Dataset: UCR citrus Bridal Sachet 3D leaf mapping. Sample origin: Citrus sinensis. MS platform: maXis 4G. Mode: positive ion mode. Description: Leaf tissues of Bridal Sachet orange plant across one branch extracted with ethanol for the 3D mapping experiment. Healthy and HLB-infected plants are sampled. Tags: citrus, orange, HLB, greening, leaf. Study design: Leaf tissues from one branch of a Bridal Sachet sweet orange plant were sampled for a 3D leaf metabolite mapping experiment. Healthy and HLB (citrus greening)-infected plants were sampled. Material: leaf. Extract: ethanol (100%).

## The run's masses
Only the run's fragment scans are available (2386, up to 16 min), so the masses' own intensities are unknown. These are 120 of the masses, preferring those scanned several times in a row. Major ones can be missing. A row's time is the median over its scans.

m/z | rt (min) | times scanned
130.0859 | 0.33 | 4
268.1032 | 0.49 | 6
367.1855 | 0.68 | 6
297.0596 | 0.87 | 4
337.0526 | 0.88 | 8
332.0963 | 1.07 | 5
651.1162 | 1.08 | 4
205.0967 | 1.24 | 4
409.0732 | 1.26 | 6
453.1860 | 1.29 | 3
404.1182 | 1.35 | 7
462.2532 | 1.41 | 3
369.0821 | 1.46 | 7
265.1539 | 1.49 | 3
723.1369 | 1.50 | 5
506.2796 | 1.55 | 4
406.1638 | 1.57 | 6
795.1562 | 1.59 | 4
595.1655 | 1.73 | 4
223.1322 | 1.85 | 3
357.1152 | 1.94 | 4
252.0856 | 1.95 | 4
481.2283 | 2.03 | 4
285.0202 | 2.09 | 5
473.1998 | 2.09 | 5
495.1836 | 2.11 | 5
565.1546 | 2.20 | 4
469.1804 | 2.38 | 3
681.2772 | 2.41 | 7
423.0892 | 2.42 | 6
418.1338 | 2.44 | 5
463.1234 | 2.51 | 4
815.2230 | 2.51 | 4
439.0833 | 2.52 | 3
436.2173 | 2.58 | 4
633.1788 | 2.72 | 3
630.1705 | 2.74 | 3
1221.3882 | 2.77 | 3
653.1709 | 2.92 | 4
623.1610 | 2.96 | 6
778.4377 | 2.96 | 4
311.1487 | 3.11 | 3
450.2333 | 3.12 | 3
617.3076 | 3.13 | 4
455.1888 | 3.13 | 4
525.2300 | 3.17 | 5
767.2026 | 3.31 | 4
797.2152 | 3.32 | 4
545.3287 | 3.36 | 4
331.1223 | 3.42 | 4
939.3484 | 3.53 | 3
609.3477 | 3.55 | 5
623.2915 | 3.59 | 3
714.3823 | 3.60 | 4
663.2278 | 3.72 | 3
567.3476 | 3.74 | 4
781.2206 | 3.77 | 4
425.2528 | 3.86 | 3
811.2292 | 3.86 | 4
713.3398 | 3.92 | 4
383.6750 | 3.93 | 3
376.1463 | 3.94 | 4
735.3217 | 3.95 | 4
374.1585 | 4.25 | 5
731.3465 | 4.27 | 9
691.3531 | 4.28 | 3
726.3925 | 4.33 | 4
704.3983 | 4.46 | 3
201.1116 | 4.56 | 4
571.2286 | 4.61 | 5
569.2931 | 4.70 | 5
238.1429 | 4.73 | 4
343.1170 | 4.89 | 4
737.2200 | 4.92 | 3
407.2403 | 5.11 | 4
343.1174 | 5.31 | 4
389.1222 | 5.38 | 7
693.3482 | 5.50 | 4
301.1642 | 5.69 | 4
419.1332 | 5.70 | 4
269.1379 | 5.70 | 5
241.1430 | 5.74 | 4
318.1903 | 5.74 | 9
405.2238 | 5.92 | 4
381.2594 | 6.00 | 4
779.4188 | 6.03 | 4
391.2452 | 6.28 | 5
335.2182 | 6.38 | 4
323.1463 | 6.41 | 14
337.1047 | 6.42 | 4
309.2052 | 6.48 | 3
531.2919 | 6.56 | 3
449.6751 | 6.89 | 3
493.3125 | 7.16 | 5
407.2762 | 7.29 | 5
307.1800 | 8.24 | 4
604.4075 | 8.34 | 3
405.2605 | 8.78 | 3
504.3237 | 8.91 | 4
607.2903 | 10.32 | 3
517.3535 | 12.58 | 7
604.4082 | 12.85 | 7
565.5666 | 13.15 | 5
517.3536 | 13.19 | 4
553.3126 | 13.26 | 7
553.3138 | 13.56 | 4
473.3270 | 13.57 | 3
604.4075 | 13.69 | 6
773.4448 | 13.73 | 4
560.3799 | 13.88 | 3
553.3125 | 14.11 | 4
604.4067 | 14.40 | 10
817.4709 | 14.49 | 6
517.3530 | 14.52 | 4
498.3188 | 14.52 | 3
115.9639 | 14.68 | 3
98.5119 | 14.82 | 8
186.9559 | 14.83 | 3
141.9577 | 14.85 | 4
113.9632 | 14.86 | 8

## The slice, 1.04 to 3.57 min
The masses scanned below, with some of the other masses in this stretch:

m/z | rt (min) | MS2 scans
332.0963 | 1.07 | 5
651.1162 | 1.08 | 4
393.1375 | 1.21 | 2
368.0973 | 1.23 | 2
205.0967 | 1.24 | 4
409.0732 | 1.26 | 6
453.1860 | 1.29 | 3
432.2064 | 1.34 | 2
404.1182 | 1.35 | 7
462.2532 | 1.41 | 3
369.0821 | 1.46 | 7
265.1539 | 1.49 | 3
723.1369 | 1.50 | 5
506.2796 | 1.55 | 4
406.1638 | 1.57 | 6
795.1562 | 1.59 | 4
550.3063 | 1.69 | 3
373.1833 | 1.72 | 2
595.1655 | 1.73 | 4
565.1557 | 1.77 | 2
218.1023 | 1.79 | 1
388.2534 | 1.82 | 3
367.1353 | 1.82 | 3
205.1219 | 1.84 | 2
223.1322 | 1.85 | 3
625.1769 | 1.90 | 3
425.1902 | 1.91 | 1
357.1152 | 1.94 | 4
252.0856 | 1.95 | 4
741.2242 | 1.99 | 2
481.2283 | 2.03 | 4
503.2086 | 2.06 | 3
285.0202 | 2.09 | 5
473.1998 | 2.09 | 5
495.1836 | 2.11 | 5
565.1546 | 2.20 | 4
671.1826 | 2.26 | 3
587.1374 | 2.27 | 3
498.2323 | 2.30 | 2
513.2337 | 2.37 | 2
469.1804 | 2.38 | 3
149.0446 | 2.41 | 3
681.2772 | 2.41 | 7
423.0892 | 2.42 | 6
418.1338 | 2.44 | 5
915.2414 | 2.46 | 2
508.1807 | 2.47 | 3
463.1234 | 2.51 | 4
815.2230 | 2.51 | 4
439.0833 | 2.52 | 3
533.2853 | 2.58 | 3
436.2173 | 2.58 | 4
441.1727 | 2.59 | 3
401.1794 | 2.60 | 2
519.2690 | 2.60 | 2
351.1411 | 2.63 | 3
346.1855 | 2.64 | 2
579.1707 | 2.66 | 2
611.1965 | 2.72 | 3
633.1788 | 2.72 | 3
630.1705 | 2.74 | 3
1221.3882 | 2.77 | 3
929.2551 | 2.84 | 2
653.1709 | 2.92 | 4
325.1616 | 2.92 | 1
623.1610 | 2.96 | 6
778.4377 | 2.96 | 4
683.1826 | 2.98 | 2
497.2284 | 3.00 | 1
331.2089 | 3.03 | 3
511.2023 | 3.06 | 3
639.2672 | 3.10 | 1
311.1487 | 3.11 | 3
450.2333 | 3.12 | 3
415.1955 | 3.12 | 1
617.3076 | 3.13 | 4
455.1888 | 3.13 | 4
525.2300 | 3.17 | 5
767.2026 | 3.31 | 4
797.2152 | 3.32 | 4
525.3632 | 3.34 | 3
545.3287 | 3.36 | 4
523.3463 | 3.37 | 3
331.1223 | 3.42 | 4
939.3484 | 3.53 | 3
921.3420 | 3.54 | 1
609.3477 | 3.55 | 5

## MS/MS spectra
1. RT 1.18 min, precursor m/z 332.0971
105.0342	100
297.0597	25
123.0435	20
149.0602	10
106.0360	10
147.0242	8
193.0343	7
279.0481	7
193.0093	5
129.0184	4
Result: C13H18NO9+; most likely C13H14O9 as [M+NH4]+. No structure assigned.
Ranked candidates for C13H14O9 [M+NH4]+: 0.50 2-benzoyloxy-3,4,5-trihydroxyhexanedioic acid, O=C(OC(C(=O)O)C(O)C(O)C(O)C(=O)O)c1ccccc1 | 0.04 O=C(OC(C(O)C(=O)O)C(O)C(O)C(=O)O)c1ccccc1 (in silico) | 0.46 something else
Peak formulas, by exact mass: 105.0342 C7H5O+ | 123.0435 C7H7O2+ | 149.0602 C9H9O2+ | 193.0343 C6H9O7+ | 279.0481 C13H11O7+ (2 H2O + NH3 lost) | 297.0597 C13H13O8+ (H2O + NH3 lost)

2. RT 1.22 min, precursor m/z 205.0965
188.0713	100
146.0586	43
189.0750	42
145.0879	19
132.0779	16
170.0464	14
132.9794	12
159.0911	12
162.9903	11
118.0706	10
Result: C11H13N2O2+; most likely C11H12N2O2 as [M+H]+. No structure assigned. Class: Carboxylic acids and derivatives.
Ranked candidates for C11H12N2O2 [M+H]+: 0.21 Tryptophan, NC(Cc1c[nH]c2ccccc12)C(=O)O | 0.79 something else
Peak formulas, by exact mass: 146.0586 C9H8NO+ (C2H5NO lost) | 159.0911 C10H11N2+ (CH2O2 lost) | 188.0713 C11H10NO2+ (NH3 lost)

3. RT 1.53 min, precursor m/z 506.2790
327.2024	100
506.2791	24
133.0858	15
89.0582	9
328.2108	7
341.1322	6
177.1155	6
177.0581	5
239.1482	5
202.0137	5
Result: Composition C20H44NO13+; not identified further. Class: Organooxygen compounds.
Peak formulas, by exact mass: 89.0582 C4H9O2+ | 133.0858 C6H13O3+ | 239.1482 C10H23O6+ | 328.2108 C17H30NO5+ | 506.2791 C20H44NO13+ precursor

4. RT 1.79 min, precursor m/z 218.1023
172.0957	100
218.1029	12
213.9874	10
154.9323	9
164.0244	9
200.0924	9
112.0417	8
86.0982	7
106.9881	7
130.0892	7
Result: Tentative composition C9H16NO5+. Class: Carboxylic acids and derivatives.
Ranked candidates for C9H15NO5 [M+H]+: 0.11 2-[(2-carboxyacetyl)amino]-4-methylpentanoic acid, CC(C)CC(NC(=O)CC(=O)O)C(=O)O (in silico) | 0.89 something else
Peak formulas, by exact mass: 172.0957 C8H14NO3+ (CH2O2 lost) | 200.0924 C9H14NO4+ (H2O lost) | 218.1029 C9H16NO5+ precursor

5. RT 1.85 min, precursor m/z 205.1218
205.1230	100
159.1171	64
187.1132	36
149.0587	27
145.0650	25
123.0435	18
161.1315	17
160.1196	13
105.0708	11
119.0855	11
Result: Composition C13H17O2+; not identified further.
Peak formulas, by exact mass: 105.0708 C8H9+ | 119.0855 C9H11+ (C4H6O2 lost) | 123.0435 C7H7O2+ (C6H10 lost) | 145.0650 C10H9O+ (C3H8O lost) | 149.0587 C9H9O2+ (C4H8 lost) | 159.1171 C12H15+ (CH2O2 lost) | 161.1315 C12H17+ (CO2 lost) | 205.1230 C13H17O2+ precursor

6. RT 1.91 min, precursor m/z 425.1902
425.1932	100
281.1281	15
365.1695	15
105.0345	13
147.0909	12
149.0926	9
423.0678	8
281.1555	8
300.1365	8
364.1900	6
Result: Precursor loses C2H4O2 to 365.1695. Tentative formulas, best first: C24H29N2O3S+, score 0.09. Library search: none.

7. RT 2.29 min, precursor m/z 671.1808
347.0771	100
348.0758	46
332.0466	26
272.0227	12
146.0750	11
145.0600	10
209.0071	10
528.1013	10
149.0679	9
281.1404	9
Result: Composition C29H35O18+; not identified further. Class: Flavonoids.
Peak formulas, by exact mass: 209.0071 C9H5O6+ | 347.0771 C17H15O8+

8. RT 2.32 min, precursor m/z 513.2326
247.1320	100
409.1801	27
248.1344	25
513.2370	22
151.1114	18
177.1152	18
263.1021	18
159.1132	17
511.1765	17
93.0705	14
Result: Low-mass fragments fit 93.0705 C7H9+. Formula: undetermined. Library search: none.

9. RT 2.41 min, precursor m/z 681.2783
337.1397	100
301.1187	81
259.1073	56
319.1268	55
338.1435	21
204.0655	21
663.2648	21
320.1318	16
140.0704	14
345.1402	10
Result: Precursor loses H2O to 663.2648. Tentative formulas, best first: C39H41N2O9+, score 0.45; C31H45N4O11S+, score 0.10. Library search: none.

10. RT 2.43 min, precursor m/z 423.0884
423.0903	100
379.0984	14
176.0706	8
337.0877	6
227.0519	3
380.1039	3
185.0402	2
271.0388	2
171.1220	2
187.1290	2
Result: C17H20NaO11+; most likely C17H20O11 as [M+Na]+. No structure assigned. A better scan would help confirm this.
Peak formulas, by exact mass: 185.0402 C6H10NaO5+ | 227.0519 C8H12NaO6+ | 271.0388 C9H12NaO8+ | 337.0877 C14H18NaO8+ (C3H2O3 lost) | 379.0984 C16H20NaO9+ (CO2 lost) | 423.0903 C17H20NaO11+ precursor

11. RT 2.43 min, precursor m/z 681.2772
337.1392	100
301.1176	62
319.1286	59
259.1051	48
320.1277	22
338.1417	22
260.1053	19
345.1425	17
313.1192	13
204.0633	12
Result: Tentative formulas, best first: C39H41N2O9+, score 0.34; C34H41N4O11+, score 0.12. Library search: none.

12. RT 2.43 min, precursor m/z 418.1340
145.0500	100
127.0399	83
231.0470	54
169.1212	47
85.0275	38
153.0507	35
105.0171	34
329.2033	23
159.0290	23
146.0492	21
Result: Comes out with scan 10, and the two masses fit one molecule, C17H20O11, as [M+Na]+ there and [M+NH4]+ here. The ion is then C17H24NO11+.
Peak formulas, by exact mass: 85.0275 C4H5O2+ | 105.0171 C3H5O4+ | 127.0399 C6H7O3+ | 145.0500 C6H9O4+ | 159.0290 C6H7O5+ | 169.1212 C10H17O2+ | 231.0470 C9H11O7+

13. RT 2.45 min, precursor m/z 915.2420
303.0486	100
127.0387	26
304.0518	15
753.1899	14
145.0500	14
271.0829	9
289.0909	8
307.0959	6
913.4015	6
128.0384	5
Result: Tentative composition C39H47O25+.
Peak formulas, by exact mass: 127.0387 C6H7O3+ | 145.0500 C6H9O4+ | 289.0909 C12H17O8+ | 303.0486 C15H11O7+ | 307.0959 C19H15O4+

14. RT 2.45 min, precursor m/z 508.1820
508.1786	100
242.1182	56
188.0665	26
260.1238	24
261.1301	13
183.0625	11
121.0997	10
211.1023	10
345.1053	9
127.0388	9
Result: C24H30NO11+; most likely C24H29NO11 as [M+H]+. No structure assigned. A better scan would help confirm this.
Peak formulas, by exact mass: 121.0997 C9H13+ | 127.0388 C6H7O3+ | 242.1182 C15H16NO2+ | 261.1301 C12H21O6+ | 508.1786 C24H30NO11+ precursor

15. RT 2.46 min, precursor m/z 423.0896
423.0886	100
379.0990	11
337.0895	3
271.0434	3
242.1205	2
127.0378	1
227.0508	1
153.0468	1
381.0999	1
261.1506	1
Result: C17H20NaO11+; most likely C17H20O11 as [M+Na]+. No structure assigned.
Peak formulas, by exact mass: 127.0378 C6H7O3+ | 227.0508 C8H12NaO6+ | 379.0990 C16H20NaO9+ (CO2 lost) | 423.0886 C17H20NaO11+ precursor

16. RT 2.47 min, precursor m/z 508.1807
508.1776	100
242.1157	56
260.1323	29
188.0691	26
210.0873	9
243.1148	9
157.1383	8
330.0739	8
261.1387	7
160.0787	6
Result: C24H30NO11+; most likely C24H29NO11 as [M+H]+. No structure assigned. A better scan would help confirm this.
Peak formulas, by exact mass: 188.0691 C11H10NO2+ | 242.1157 C15H16NO2+ | 243.1148 C19H15+ | 508.1776 C24H30NO11+ precursor

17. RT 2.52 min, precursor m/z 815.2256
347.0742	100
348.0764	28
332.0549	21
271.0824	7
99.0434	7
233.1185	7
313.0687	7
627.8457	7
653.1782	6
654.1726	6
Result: Tentative composition C35H43O22+.
Ranked candidates for C35H42O22 [M+H]+: 0.14 COc1cc(-c2oc3c(OC)c(O)cc(O)c3c(=O)c2OC2OC(COC(=O)CC(C)(O)CC(=O)OC3OC(CO)C(O)C(O)C3O)C(O)C(O)C2O)ccc1O | 0.86 something else
Peak formulas, by exact mass: 99.0434 C5H7O2+ | 233.1185 C14H17O3+ | 271.0824 C12H15O7+ | 313.0687 C17H13O6+ | 347.0742 C17H15O8+

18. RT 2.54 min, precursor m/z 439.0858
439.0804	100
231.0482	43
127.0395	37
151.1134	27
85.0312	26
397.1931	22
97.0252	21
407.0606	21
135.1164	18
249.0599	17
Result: Precursor loses CH4O to 407.0606. Low-mass fragments fit 135.1164 C10H15+. Formula: undetermined. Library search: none.

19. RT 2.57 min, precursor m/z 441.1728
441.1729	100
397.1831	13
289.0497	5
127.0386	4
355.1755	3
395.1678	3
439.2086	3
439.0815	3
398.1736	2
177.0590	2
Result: Tentative composition C19H30NaO10+.
Peak formulas, by exact mass: 127.0386 C6H7O3+ | 289.0497 C9H14NaO9+ | 355.1755 C18H27O7+ (CH3NaO3 lost) | 395.1678 C18H28NaO8+ (CH2O2 lost) | 397.1831 C18H30NaO8+ (CO2 lost) | 441.1729 C19H30NaO10+ precursor

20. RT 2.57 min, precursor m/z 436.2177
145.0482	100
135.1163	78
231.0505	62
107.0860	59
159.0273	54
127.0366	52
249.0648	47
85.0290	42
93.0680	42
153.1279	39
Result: C19H34NO10+; most likely C19H30O10 as [M+NH4]+. No structure assigned.
Peak formulas, by exact mass: 85.0290 C4H5O2+ | 93.0680 C7H9+ | 107.0860 C8H11+ | 135.1163 C10H15+ | 145.0482 C6H9O4+ | 153.1279 C10H17O+ | 159.0273 C6H7O5+ | 231.0505 C9H11O7+

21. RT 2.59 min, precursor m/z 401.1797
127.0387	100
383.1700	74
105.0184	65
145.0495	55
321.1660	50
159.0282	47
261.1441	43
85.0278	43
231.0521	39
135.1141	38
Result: C19H29O9+; most likely C19H28O9 as [M+H]+. No structure assigned. A better scan would help confirm this.
Peak formulas, by exact mass: 85.0278 C4H5O2+ | 105.0184 C3H5O4+ | 127.0387 C6H7O3+ | 145.0495 C6H9O4+ | 159.0282 C6H7O5+ | 321.1660 C18H25O5+ (CH4O4 lost) | 383.1700 C19H27O8+ (H2O lost)

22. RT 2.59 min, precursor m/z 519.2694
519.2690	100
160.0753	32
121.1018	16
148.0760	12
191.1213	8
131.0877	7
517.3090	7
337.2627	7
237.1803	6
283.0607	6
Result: C27H39N2O8+; most likely C27H38N2O8 as [M+H]+. No structure assigned. A better scan would help confirm this.
Peak formulas, by exact mass: 121.1018 C9H13+ | 148.0760 C9H10NO+ | 160.0753 C10H10NO+ | 237.1803 C10H25N2O4+ | 283.0607 C16H11O5+ | 337.2627 C23H33N2+ | 519.2690 C27H39N2O8+ precursor

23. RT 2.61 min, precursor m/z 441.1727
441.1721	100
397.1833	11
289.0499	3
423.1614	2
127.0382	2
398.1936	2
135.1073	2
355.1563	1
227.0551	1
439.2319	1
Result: Elutes with scan 20, and together they fit one molecule, C19H30O10, as [M+NH4]+ there and [M+Na]+ here. So this ion is probably C19H30NaO10+.
Peak formulas, by exact mass: 127.0382 C6H7O3+ | 227.0551 C10H11O6+ | 289.0499 C9H14NaO9+ | 355.1563 C14H27O10+ (C5H3Na lost) | 397.1833 C18H30NaO8+ (CO2 lost) | 423.1614 C19H28NaO9+ (H2O lost) | 441.1721 C19H30NaO10+ precursor

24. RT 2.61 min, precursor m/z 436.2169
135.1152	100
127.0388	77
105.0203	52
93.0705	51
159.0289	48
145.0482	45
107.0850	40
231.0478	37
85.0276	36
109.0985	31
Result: Composition C19H34NO10+; not identified further.
Peak formulas, by exact mass: 85.0276 C4H5O2+ | 93.0705 C7H9+ | 107.0850 C8H11+ | 127.0388 C6H7O3+ | 135.1152 C10H15+ | 145.0482 C6H9O4+ | 159.0289 C6H7O5+ | 231.0478 C9H11O7+

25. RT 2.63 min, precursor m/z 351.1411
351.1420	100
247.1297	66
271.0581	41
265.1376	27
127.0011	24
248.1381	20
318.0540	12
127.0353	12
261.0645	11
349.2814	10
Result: Formula: undetermined. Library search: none.

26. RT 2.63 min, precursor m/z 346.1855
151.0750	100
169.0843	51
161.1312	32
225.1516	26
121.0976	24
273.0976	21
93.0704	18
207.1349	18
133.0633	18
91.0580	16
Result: Tentative composition C16H28NO7+. A better scan would help confirm this.
Peak formulas, by exact mass: 93.0704 C7H9+ | 133.0633 C9H9O+ | 151.0750 C9H11O2+ | 161.1312 C12H17+ | 169.0843 C9H13O3+ | 273.0976 C12H17O7+ (C4H11N lost)

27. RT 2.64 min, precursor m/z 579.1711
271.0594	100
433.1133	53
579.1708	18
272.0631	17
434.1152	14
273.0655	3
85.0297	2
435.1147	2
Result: Tentatively Isorhoifolin, CC1OC(OCC2OC(Oc3cc(O)c4c(=O)cc(-c5ccc(O)cc5)oc4c3)C(O)C(O)C2O)C(O)C(O)C1O or a related isomer (C27H30O14, [M+H]+).
Peak formulas, by exact mass: 271.0594 C15H11O5+ | 433.1133 C21H21O10+

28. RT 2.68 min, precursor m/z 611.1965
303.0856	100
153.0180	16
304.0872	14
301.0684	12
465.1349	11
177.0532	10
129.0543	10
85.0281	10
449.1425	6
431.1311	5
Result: [M+H]+, C28H34O15, COc1ccc(C2CC(=O)c3c(O)cc(OC4OC(COC5OC(C)C(O)C(O)C5O)C(O)C(O)C4O)cc3O2)cc1O, Hesperidin [level 2] Ambiguous: Neohesperidin (COc1ccc(C2CC(=O)c3c(O)cc(OC4OC(CO)C(O)C(O)C4OC4OC(C)C(O)C(O)C4O)cc3O2)cc1O) fits too. Compound class: Flavonoids.
Peak formulas, by exact mass: 85.0281 C4H5O2+ | 129.0543 C6H9O3+ | 153.0180 C7H5O4+ | 177.0532 C10H9O3+ | 301.0684 C16H13O6+ | 303.0856 C16H15O6+ | 431.1311 C22H23O9+ | 449.1425 C22H25O10+

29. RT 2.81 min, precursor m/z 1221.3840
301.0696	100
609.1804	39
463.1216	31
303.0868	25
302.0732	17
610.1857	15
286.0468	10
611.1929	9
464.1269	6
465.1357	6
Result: Comes out with scan 28, and together they fit one molecule, C28H34O15, as [M+H]+ there and [2M+H]+ here. The ion is then C56H69O30+.
Ranked candidates for C28H34O15 [2M+H]+: 0.18 Neohesperidin, COc1ccc(C2CC(=O)c3c(O)cc(OC4OC(CO)C(O)C(O)C4OC4OC(C)C(O)C(O)C4O)cc3O2)cc1O | 0.11 Hesperidin, COc1ccc(C2CC(=O)c3c(O)cc(OC4OC(COC5OC(C)C(O)C(O)C5O)C(O)C(O)C4O)cc3O2)cc1O | 0.71 something else
Peak formulas, by exact mass: 301.0696 C16H13O6+ | 303.0868 C16H15O6+ | 463.1216 C22H23O11+

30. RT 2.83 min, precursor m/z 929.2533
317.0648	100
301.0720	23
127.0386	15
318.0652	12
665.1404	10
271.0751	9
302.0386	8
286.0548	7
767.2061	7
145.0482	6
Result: Composition C40H49O25+; not identified further.
Peak formulas, by exact mass: 127.0386 C6H7O3+ | 145.0482 C6H9O4+ | 271.0751 C19H11O2+ | 301.0720 C16H13O6+ | 317.0648 C16H13O7+ | 665.1404 C22H33O23+

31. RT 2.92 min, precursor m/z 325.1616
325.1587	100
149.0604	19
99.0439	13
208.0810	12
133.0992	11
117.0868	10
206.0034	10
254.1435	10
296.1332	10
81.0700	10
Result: Low-mass fragments fit 81.0700 C6H9+. Formula: undetermined. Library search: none.

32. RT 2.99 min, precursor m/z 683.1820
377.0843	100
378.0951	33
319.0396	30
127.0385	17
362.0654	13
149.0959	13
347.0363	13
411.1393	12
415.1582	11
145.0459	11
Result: Composition C30H35O18+; not identified further.
Peak formulas, by exact mass: 127.0385 C6H7O3+ | 149.0959 C10H13O+ | 347.0363 C16H11O9+ | 377.0843 C18H17O9+ | 411.1393 C23H23O7+ | 415.1582 C19H27O10+

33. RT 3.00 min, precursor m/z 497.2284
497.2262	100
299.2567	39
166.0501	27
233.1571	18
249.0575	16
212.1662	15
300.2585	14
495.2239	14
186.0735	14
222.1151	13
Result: Formula: undetermined. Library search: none.

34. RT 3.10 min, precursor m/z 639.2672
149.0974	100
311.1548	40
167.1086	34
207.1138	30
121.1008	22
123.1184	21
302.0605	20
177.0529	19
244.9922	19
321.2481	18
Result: Level 4: C35H37F3N2O6 | [M+H]+.
Peak formulas, by exact mass: 149.0974 C7H14FO2+ | 167.1086 C7H16FO3+

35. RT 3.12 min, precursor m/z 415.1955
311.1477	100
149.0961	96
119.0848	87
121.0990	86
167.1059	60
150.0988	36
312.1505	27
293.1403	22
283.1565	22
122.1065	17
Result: Composition C20H31O9+; not identified further.
Peak formulas, by exact mass: 119.0848 C9H11+ | 149.0961 C10H13O+ | 167.1059 C10H15O2+ | 311.1477 C16H23O6+

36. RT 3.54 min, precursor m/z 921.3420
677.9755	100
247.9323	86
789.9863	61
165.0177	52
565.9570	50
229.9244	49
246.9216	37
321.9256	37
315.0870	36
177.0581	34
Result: Tentative composition C44H57O21+. This ion alone may not settle the call. Much of the strong signal is not assigned to this ion.

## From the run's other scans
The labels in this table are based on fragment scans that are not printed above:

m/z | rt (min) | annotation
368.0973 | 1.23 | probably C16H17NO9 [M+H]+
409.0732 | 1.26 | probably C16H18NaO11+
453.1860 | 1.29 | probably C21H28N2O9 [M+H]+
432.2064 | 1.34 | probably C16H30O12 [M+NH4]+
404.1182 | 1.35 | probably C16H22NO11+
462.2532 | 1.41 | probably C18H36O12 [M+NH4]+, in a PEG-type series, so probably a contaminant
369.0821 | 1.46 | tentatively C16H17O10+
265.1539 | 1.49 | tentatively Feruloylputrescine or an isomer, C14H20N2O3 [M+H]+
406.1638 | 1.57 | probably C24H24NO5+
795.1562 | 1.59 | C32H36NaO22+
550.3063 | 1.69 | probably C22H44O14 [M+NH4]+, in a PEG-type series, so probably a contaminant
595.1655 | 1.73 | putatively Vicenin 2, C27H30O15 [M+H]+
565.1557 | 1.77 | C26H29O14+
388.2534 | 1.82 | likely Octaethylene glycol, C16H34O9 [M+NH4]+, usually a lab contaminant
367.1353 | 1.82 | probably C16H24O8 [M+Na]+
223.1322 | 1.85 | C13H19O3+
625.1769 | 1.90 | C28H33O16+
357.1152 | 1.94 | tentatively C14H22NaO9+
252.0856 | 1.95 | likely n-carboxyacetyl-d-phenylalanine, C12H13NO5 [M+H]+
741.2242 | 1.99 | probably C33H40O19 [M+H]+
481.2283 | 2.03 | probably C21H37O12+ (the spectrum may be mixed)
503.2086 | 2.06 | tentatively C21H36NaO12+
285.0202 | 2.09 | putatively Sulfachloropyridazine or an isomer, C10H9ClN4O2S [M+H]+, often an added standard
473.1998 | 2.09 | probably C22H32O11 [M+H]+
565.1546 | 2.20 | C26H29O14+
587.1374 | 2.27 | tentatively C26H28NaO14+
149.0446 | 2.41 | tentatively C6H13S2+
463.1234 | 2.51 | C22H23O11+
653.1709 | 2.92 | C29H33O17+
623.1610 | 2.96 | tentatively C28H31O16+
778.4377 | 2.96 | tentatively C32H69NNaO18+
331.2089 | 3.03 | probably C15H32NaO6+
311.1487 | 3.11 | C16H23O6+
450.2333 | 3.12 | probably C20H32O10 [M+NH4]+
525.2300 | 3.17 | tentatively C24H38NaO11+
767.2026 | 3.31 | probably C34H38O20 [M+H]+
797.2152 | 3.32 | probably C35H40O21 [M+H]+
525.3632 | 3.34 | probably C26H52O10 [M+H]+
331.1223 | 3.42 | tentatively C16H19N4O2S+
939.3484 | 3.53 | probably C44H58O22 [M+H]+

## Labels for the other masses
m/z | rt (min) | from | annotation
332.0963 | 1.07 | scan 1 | probably C13H14O9 [M+NH4]+
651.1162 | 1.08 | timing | probably [2M+Na]+ of the molecule that gives 332.0963 (C13H14O9)
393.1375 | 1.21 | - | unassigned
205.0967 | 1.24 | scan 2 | probably C11H12N2O2 [M+H]+
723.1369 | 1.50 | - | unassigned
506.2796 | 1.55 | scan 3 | C20H44NO13+, in a PEG-type series, so probably a contaminant
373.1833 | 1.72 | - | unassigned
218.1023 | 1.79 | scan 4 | tentatively C9H16NO5+
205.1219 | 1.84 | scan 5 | C13H17O2+
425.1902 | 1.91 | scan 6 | unassigned
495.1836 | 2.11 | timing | probably [M+Na]+ of the molecule that gives 473.1998 (C22H32O11)
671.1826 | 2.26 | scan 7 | C29H35O18+
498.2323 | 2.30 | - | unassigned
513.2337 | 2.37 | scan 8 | unassigned
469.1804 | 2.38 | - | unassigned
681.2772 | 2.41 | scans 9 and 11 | unassigned
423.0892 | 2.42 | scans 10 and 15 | probably C17H20O11 [M+Na]+
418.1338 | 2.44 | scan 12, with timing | probably [M+NH4]+ of the molecule that gives 423.0892 (C17H20O11)
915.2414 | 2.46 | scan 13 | tentatively C39H47O25+
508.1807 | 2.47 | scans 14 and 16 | probably C24H29NO11 [M+H]+
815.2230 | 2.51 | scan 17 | tentatively C35H43O22+
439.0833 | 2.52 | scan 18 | unassigned
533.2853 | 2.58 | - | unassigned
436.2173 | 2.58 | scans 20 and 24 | probably C19H30O10 [M+NH4]+
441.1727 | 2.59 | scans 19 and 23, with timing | probably [M+Na]+ of the molecule that gives 436.2173 (C19H30O10)
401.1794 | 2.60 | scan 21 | probably C19H28O9 [M+H]+
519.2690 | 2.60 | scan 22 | probably C27H38N2O8 [M+H]+
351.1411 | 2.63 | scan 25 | unassigned
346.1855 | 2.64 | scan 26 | tentatively C16H28NO7+
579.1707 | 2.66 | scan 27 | tentatively Isorhoifolin or an isomer, C27H30O14 [M+H]+
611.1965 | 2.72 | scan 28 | putatively Hesperidin or an isomer, C28H34O15 [M+H]+
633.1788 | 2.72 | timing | probably [M+Na]+ of the molecule that gives 611.1965 (putatively Hesperidin or an isomer)
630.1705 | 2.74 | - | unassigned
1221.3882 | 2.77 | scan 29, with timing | probably [2M+H]+ of the molecule that gives 611.1965 (putatively Hesperidin or an isomer)
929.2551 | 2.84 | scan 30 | C40H49O25+
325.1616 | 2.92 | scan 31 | unassigned
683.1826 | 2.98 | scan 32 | C30H35O18+
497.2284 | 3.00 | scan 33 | unassigned
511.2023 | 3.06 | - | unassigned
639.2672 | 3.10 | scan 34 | probably C35H37F3N2O6 [M+H]+
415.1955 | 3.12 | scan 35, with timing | probably [M+H-H2O]+ of the molecule that gives 450.2333 (C20H32O10)
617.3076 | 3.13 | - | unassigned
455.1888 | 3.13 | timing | probably [M+Na]+ of the molecule that gives 450.2333 (C20H32O10)
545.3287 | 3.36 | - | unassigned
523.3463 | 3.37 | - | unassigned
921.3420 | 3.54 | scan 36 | tentatively C44H57O21+ (the spectrum may be mixed)
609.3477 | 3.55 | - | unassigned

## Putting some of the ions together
- At 1.07 min, 2 masses probably come from one molecule, C13H14O9: 332.0963 [M+NH4]+ and 651.1162 [2M+Na]+.
- At 2.09 min, 2 masses probably come from one molecule, C22H32O11: 473.1998 [M+H]+ and 495.1836 [M+Na]+.
- At 2.42 min, 2 masses probably come from one molecule, C17H20O11: 423.0892 [M+Na]+ and 418.1338 [M+NH4]+.
- At 2.58 min, 2 masses probably come from one molecule, C19H30O10: 436.2173 [M+NH4]+ and 441.1727 [M+Na]+.
- At 2.72 min, 3 masses probably come from one molecule, putatively Hesperidin or an isomer (C28H34O15): 611.1965 [M+H]+, 633.1788 [M+Na]+ and 1221.3882 [2M+H]+.
- At 3.12 min, 3 masses probably come from one molecule, C20H32O10: 450.2333 [M+NH4]+, 455.1888 [M+Na]+ and 415.1955 [M+H-H2O]+.